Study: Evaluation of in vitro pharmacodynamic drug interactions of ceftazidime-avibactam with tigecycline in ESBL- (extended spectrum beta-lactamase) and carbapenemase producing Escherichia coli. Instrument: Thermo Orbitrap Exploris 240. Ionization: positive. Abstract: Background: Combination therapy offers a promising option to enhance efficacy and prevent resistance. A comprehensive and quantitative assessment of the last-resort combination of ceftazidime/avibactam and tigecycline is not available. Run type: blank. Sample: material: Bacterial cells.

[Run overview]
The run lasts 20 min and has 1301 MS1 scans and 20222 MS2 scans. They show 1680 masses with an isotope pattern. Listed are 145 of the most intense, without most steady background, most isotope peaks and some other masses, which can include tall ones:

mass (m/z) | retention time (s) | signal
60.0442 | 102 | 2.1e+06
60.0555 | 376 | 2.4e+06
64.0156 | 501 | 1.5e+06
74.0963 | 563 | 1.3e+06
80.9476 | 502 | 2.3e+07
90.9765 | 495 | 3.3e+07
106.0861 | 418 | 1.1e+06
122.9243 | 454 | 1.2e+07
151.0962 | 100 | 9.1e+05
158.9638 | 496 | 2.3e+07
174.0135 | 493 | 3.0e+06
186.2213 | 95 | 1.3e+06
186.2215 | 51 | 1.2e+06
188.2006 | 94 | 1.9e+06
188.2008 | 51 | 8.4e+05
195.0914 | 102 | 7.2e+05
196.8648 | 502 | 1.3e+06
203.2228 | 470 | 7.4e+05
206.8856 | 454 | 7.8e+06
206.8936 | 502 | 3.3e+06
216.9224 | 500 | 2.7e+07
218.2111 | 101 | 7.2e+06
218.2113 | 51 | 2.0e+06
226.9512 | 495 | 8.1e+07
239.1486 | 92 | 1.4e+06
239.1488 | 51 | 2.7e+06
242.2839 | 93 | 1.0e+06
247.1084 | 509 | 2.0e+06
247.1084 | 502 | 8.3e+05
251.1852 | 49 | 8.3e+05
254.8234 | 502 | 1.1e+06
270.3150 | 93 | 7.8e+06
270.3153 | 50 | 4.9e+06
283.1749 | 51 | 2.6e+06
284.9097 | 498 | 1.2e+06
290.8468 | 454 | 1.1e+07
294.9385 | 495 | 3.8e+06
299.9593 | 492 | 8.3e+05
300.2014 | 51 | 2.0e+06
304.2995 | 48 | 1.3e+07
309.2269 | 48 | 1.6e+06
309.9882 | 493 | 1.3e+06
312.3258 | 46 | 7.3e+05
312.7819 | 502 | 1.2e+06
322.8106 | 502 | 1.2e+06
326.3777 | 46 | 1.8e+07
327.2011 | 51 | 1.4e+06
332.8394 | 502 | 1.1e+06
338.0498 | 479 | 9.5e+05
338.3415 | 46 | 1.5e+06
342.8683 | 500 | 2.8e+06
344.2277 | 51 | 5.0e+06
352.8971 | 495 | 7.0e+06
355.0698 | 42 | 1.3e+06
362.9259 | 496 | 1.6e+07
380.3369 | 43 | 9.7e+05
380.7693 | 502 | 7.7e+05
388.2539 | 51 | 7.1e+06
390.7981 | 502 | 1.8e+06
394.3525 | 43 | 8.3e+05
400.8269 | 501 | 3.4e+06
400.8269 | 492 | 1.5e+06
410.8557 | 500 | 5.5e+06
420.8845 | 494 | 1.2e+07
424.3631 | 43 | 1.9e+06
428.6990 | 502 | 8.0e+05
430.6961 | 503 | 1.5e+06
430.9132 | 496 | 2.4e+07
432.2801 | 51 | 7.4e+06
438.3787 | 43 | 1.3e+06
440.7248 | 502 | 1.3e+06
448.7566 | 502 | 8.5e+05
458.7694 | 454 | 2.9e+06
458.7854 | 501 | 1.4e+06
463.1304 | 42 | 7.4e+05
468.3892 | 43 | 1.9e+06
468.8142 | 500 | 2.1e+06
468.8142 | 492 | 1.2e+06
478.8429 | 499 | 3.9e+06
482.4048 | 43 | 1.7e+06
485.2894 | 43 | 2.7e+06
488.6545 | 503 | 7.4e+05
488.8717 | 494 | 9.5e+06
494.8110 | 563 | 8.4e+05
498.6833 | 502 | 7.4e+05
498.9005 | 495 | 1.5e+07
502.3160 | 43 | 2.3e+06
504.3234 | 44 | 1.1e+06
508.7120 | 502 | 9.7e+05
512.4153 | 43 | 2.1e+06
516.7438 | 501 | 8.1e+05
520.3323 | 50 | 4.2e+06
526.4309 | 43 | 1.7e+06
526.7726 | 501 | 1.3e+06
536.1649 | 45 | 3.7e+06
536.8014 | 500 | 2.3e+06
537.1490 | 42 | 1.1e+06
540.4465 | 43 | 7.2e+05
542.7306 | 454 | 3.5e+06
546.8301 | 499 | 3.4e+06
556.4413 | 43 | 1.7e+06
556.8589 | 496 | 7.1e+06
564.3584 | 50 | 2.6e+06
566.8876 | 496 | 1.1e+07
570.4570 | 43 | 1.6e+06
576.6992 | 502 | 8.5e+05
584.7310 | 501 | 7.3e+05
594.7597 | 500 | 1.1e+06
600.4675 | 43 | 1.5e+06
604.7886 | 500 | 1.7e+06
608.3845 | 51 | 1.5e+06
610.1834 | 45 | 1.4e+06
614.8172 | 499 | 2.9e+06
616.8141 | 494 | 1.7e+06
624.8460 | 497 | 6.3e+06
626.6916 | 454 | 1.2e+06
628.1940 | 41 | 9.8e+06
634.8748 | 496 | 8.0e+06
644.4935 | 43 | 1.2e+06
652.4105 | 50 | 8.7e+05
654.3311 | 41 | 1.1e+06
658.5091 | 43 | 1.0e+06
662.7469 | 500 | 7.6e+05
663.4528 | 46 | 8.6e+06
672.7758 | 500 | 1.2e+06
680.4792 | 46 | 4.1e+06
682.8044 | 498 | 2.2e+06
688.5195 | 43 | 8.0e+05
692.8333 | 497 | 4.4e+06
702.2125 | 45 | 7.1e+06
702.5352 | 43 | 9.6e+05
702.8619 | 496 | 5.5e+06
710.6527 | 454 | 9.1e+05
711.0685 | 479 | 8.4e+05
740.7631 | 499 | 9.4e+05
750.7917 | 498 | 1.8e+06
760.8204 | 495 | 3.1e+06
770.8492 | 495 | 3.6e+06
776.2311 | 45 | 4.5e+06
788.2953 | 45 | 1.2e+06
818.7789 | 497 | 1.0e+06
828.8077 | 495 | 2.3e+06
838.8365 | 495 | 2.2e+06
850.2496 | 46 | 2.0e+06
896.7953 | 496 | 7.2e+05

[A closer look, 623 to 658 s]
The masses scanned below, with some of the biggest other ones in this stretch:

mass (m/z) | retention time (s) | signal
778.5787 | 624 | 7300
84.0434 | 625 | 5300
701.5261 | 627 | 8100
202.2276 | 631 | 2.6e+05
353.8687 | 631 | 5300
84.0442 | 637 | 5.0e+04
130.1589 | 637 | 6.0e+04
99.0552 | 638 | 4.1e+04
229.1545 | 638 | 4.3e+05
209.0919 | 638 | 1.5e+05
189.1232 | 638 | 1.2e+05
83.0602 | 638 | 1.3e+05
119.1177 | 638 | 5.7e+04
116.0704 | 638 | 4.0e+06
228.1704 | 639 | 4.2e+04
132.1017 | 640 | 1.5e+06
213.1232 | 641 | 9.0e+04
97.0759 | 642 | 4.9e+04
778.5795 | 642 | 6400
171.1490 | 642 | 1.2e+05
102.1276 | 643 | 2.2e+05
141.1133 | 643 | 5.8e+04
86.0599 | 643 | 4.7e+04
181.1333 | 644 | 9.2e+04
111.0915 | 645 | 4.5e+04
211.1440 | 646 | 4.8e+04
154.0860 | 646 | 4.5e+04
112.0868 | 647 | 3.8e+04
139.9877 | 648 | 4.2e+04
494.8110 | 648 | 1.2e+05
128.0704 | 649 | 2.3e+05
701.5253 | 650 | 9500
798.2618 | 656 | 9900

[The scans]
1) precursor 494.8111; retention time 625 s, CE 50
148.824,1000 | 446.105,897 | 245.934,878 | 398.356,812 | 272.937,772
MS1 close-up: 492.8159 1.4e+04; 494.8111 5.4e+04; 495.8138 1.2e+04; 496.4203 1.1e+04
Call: Reads as inorganic or metal-containing ion.

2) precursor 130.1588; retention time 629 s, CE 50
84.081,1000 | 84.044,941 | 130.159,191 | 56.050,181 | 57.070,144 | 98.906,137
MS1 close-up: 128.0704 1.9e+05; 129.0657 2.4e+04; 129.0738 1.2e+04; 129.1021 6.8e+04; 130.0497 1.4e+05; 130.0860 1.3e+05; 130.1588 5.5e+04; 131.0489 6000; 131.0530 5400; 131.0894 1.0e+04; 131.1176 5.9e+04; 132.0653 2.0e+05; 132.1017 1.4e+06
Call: Tentative composition C8H20N+. Some main peaks are unassigned, so the spectrum may be mixed. The spectrum may be mixed.

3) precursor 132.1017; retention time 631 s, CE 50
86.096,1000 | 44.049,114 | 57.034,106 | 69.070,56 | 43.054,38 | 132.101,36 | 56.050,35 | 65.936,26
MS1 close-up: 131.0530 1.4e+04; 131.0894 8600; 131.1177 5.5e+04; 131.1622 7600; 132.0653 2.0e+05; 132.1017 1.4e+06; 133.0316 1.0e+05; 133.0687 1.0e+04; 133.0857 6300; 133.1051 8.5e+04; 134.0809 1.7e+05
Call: [M+H]+ of C6H13NO2; probably Leucine, CC(C)CC(N)C(=O)O or a near isomer. Likely class: Carboxylic acids and derivatives.
Peaks: 132.101 C6H14NO2+ (precursor); 86.096 C5H12N+ loss of CH2O2; 69.070 C5H9+ loss of CH5NO2; 57.034 C3H5O+ loss of C3H9NO; 44.049 C2H6N+ loss of C4H8O2

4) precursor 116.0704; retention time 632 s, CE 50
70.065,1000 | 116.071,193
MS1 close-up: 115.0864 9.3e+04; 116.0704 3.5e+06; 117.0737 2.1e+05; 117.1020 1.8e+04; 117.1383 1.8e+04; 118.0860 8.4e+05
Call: Tentative composition C5H10NO2+. May be an in-source fragment.
Peaks: 116.071 C5H10NO2+ (precursor); 70.065 C4H8N+ loss of CH2O2

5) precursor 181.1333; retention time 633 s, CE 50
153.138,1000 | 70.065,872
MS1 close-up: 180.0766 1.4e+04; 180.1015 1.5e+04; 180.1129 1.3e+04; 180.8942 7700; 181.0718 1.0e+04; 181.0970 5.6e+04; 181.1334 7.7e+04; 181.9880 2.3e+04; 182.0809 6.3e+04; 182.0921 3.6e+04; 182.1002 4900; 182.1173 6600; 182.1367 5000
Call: Composition C10H17N2O+; not identified further. The spectrum may be mixed.
Peaks: 153.138 C9H17N2+ loss of CO; 70.065 C4H8N+

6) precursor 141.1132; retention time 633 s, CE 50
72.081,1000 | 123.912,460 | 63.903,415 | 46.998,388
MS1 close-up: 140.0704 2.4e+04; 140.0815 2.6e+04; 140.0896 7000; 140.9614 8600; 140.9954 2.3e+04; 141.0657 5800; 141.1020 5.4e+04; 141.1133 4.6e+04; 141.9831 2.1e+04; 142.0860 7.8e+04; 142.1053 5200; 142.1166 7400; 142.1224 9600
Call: Ion C6H13N4+, likely [M+H]+ of C6H12N4; structure open. Some main peaks are unassigned, so the spectrum may be mixed. The spectrum may be mixed.

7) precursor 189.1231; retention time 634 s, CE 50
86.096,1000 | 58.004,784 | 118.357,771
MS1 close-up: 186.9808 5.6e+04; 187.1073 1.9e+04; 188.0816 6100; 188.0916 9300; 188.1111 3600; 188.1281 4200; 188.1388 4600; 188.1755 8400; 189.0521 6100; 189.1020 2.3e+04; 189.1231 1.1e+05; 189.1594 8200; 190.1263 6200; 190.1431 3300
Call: Ion C8H17N2O3+, likely [M+H]+ of C8H16N2O3; structure open. Likely class: Carboxylic acids and derivatives. A better scan would help confirm this.
Peaks: 86.096 C5H12N+
Candidates for C8H16N2O3 [M+H]+, with the chance of each: 26% Gly-Ile, CCC(C)C(NC(=O)CN)C(=O)O; 74% other

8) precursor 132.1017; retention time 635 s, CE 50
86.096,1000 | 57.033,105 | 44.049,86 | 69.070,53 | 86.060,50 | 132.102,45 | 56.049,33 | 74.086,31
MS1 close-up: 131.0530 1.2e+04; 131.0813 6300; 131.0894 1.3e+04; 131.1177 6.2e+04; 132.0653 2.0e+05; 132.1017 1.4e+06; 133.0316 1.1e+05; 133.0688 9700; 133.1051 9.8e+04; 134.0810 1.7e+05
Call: [M+H]+ of C6H13NO2; probably Leucine, CC(C)CC(N)C(=O)O or a near isomer.
Peaks: 132.102 C6H14NO2+ (precursor); 86.096 C5H12N+ loss of CH2O2; 86.060 C4H8NO+ loss of C2H6O; 69.070 C5H9+ loss of CH5NO2; 57.033 C3H5O+ loss of C3H9NO; 44.049 C2H6N+ loss of C4H8O2

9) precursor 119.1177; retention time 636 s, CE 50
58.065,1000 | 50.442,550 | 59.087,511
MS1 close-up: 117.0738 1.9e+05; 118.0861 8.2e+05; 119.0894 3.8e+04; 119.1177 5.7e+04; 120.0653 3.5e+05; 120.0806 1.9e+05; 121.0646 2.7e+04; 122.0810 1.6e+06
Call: Ion C5H15N2O+, likely [M+H]+ of C5H14N2O; structure open. A better scan would help confirm this.
Peaks: 59.087 C4H11+ loss of CH4N2O; 58.065 C3H8N+ loss of C2H7NO

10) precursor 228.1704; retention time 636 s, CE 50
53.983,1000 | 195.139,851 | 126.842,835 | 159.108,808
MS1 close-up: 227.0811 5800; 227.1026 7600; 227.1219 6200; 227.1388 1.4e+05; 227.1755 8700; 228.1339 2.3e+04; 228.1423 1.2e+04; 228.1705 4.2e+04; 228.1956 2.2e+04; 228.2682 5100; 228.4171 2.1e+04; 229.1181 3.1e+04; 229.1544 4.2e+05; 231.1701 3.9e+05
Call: Composition C11H22N3O2+; not identified further. A better scan would help confirm this. Some main peaks are unassigned, so the spectrum may be mixed. The spectrum may be mixed.

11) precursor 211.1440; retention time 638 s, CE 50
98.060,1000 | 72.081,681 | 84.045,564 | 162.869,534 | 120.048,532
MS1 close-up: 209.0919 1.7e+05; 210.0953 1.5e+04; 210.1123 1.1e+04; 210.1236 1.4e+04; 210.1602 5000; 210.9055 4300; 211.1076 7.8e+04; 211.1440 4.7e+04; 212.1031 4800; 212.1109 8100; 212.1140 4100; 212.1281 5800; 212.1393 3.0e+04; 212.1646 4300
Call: Ion C11H19N2O2+, likely [M+H]+ of C11H18N2O2; structure open. The spectrum may be mixed.
Peaks: 98.060 C5H8NO+; 84.045 C4H6NO+; 72.081 C4H10N+

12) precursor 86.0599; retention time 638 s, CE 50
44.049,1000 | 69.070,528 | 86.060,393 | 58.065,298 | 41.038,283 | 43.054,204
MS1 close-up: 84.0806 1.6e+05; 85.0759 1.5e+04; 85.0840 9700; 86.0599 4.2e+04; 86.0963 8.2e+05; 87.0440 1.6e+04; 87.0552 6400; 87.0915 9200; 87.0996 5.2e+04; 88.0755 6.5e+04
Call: Ion C4H8NO+, likely [M+H]+ of C4H7NO; structure open. The spectrum may be mixed.
Peaks: 86.060 C4H8NO+ (precursor); 58.065 C3H8N+ loss of CO; 44.049 C2H6N+ loss of C2H2O; 43.054 C3H7+ loss of HNCO; 41.038 C3H5+ loss of CH3NO
Candidates for C4H7NO [M+H]+, with the chance of each: 10% pyrrolidin-3-one, O=C1CCNC1; 3% 2-methylazetidin-3-one, CC1NCC1=O; 87% other

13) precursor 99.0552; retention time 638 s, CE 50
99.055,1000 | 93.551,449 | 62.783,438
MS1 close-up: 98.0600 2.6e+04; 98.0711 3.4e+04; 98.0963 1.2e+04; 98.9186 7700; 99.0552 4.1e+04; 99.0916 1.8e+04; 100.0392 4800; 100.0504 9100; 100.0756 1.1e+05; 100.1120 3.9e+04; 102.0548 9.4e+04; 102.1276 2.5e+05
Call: Tentative composition C4H7N2O+. May be an in-source fragment.

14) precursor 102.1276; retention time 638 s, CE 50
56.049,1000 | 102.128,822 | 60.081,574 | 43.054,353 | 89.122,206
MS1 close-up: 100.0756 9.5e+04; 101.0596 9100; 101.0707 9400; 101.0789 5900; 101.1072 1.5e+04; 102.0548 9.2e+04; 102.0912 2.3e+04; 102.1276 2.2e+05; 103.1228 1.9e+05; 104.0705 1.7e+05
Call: Composition C6H16N+; not identified further.

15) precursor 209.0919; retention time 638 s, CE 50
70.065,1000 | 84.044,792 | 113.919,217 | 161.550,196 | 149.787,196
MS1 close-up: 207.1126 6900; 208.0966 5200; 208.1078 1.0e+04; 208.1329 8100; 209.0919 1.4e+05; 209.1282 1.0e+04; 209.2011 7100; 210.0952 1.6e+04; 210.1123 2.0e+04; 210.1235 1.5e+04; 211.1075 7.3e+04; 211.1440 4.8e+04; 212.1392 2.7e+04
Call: Composition C10H13N2O3+; not identified further.
Peaks: 84.044 C4H6NO+; 70.065 C4H8N+

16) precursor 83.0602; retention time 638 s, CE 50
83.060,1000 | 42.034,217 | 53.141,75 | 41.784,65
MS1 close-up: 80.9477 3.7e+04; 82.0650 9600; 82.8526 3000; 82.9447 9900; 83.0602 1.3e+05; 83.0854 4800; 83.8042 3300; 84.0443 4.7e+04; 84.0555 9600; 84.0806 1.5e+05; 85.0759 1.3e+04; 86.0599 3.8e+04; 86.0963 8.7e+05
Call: Composition C4H7N2+; not identified further. A better scan would help confirm this.
Peaks: 83.060 C4H7N2+ (precursor); 42.034 C2H4N+ loss of C2H3N

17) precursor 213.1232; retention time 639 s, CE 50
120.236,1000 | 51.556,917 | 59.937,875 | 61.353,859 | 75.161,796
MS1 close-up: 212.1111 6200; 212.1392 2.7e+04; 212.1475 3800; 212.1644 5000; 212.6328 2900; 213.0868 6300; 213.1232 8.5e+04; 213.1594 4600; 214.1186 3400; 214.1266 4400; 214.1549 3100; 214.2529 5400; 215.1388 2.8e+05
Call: Composition C10H17N2O3+; not identified further. A better scan would help confirm this. Some main peaks are unassigned, so the spectrum may be mixed.

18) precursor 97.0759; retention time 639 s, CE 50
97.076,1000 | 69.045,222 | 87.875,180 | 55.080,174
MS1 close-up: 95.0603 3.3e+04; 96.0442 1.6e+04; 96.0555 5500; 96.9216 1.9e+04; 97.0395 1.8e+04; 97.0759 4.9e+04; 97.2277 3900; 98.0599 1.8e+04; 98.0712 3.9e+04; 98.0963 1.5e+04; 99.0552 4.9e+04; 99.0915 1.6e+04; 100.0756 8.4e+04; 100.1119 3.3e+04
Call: Ion C5H9N2+, likely [M+H]+ of C5H8N2; structure open.

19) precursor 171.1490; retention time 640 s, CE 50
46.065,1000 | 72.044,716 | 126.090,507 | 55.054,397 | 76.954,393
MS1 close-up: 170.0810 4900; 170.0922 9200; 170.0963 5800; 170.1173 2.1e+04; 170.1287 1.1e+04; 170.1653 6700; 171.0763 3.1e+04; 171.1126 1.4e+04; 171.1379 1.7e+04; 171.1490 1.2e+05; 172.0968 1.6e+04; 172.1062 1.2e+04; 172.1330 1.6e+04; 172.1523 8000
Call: Ion C9H19N2O+, likely [M+H]+ of C9H18N2O; structure open.
Peaks: 72.044 C3H6NO+ loss of C6H13N; 55.054 C4H7+; 46.065 C2H8N+

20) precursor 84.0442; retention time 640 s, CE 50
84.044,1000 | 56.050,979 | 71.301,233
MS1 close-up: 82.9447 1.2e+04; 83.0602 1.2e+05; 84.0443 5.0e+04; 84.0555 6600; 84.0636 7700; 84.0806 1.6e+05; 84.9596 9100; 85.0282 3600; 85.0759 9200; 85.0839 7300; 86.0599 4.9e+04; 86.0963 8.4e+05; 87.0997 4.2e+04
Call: Composition C4H6NO+; not identified further. A better scan would help confirm this. The spectrum may be mixed.
Peaks: 84.044 C4H6NO+ (precursor); 56.050 C3H6N+ loss of CO

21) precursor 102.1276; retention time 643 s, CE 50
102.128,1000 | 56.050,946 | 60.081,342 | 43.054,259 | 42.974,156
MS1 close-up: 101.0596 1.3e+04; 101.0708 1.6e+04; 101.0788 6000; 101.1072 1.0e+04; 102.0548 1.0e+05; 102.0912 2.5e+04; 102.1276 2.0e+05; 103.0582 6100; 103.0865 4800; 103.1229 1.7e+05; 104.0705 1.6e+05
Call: Ion C6H16N+, likely [M+H]+ of C6H15N; structure open.

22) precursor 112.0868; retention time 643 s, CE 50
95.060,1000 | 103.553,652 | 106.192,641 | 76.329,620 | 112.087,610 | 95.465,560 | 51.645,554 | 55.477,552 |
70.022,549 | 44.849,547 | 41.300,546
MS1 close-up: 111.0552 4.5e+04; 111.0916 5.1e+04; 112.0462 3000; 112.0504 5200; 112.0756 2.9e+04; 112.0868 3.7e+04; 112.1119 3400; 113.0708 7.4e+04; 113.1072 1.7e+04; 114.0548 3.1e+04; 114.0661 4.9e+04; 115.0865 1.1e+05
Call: Composition C5H10N3+; not identified further. A better scan would help confirm this. Some main peaks are unassigned, so the spectrum may be mixed. The spectrum may be mixed.

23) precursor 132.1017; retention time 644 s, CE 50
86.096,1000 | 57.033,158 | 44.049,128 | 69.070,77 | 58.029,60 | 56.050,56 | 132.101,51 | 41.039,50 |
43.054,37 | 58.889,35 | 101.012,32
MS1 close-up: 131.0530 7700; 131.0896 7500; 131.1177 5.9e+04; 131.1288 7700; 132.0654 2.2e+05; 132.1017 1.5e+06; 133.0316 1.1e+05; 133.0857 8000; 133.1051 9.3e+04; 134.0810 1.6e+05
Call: C6H13NO2, [M+H]+: Leucine or an isomer (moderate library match). C(C(C)C)C(N)C(=O)O Alternative with the same formula: Norleucine (CCCCC(N)C(=O)O).
Peaks: 132.101 C6H14NO2+ (precursor); 86.096 C5H12N+ loss of CH2O2; 69.070 C5H9+ loss of CH5NO2; 44.049 C2H6N+ loss of C4H8O2; 43.054 C3H7+ loss of C3H7NO2; 41.039 C3H5+ loss of C3H9NO2

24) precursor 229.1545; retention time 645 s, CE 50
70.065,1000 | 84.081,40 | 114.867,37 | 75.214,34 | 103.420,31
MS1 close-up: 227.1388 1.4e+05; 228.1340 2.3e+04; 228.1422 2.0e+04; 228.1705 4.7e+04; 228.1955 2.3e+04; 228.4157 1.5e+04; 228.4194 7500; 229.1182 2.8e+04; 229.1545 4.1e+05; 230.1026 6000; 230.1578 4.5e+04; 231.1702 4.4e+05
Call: Tentative composition C11H21N2O3+.
Peaks: 84.081 C5H10N+; 70.065 C4H8N+

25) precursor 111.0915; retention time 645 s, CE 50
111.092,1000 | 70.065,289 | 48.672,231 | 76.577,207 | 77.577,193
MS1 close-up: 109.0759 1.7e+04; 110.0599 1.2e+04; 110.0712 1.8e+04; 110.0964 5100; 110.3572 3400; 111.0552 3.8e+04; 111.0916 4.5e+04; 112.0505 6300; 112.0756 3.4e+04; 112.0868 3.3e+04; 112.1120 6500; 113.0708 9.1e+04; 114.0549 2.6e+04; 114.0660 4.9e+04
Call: Composition C6H11N2+; not identified further. A better scan would help confirm this.

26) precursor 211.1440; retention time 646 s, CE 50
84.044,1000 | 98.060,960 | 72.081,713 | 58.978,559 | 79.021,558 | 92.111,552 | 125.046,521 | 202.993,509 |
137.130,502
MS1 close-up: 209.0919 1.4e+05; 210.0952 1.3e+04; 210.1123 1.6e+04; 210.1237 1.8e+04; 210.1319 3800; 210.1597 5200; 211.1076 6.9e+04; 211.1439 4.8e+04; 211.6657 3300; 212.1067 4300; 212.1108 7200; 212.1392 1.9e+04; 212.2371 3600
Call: Tentative composition C11H19N2O2+. The spectrum may be mixed.

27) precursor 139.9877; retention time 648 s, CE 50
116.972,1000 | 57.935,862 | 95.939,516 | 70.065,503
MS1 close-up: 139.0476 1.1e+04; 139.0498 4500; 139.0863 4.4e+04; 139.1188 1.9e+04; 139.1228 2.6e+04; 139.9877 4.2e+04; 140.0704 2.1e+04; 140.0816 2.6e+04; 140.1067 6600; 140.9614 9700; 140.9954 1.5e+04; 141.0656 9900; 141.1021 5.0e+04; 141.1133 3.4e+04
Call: Reads as inorganic or metal-containing ion. The spectrum may be mixed.

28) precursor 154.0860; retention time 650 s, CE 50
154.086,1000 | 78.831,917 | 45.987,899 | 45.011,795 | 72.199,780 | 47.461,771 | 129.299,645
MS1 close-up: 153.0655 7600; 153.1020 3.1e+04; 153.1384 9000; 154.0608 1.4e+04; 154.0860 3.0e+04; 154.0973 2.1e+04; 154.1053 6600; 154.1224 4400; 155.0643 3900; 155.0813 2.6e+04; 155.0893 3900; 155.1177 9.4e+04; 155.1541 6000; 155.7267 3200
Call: Composition C8H12NO2+; not identified further. A better scan would help confirm this. Some main peaks are unassigned, so the spectrum may be mixed. The spectrum may be mixed.

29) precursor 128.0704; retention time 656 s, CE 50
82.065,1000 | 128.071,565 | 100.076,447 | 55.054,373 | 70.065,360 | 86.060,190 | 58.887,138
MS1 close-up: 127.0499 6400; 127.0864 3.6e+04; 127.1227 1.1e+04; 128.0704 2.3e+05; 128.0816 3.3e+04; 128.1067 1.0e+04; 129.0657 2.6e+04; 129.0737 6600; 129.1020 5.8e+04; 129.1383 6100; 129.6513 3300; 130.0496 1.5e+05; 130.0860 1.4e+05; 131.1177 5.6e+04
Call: Composition C6H10NO2+; not identified further.
Peaks: 128.071 C6H10NO2+ (precursor); 100.076 C5H10NO+ loss of CO; 86.060 C4H8NO+ loss of C2H2O; 82.065 C5H8N+ loss of CH2O2; 70.065 C4H8N+ loss of C2H2O2; 55.054 C4H7+ loss of C2H3NO2

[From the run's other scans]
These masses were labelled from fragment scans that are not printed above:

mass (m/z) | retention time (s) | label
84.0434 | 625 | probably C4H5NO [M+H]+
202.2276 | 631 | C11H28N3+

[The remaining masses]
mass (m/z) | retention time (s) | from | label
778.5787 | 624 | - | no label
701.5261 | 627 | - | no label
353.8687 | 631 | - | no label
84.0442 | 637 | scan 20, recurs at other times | probably C4H6NO+ (the spectrum may be mixed) (perhaps background, or a peak's tail)
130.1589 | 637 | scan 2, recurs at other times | tentatively C8H20N+ (the spectrum may be mixed) (perhaps background, or a peak's tail)
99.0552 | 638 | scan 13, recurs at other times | tentatively C4H7N2O+ (perhaps background, or a peak's tail)
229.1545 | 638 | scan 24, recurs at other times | tentatively C11H21N2O3+ (perhaps background, or a peak's tail)
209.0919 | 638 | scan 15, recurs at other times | C10H13N2O3+ (perhaps background, or a peak's tail)
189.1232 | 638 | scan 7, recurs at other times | probably C8H16N2O3 [M+H]+ (perhaps background, or a peak's tail)
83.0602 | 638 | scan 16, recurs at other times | probably C4H7N2+ (perhaps background, or a peak's tail)
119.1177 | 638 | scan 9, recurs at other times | probably C5H14N2O [M+H]+ (perhaps background, or a peak's tail)
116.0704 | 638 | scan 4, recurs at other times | tentatively C5H10NO2+ (perhaps background, or a peak's tail)
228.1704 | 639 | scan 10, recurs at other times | probably C11H22N3O2+ (the spectrum may be mixed) (perhaps background, or a peak's tail)
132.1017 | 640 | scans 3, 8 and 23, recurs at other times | likely Leucine or an isomer, C6H13NO2 [M+H]+ (perhaps background, or a peak's tail)
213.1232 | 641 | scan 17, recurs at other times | probably C10H17N2O3+ (the spectrum may be mixed) (perhaps background, or a peak's tail)
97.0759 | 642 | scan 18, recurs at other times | probably C5H8N2 [M+H]+ (perhaps background, or a peak's tail)
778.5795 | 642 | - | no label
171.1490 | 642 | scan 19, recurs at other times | probably C9H18N2O [M+H]+ (perhaps background, or a peak's tail)
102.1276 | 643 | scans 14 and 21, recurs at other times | probably C6H15N [M+H]+ (perhaps background, or a peak's tail)
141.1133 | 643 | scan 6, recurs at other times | probably C6H12N4 [M+H]+ (the spectrum may be mixed) (perhaps background, or a peak's tail)
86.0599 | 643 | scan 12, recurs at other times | probably C4H7NO [M+H]+ (the spectrum may be mixed) (perhaps background, or a peak's tail)
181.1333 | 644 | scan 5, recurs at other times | C10H17N2O+ (the spectrum may be mixed) (perhaps background, or a peak's tail)
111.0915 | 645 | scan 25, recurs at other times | probably C6H11N2+ (perhaps background, or a peak's tail)
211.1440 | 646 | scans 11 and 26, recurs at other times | probably C11H18N2O2 [M+H]+ (the spectrum may be mixed) (perhaps background, or a peak's tail)
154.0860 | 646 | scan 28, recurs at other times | probably C8H12NO2+ (the spectrum may be mixed) (perhaps background, or a peak's tail)
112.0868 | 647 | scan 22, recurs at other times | probably C5H10N3+ (the spectrum may be mixed) (perhaps background, or a peak's tail)
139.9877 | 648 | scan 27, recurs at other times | probably an inorganic or metal-containing ion (perhaps background, or a peak's tail)
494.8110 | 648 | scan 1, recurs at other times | probably an inorganic or metal-containing ion (perhaps background, or a peak's tail)
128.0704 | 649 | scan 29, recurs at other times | C6H10NO2+ (perhaps background, or a peak's tail)
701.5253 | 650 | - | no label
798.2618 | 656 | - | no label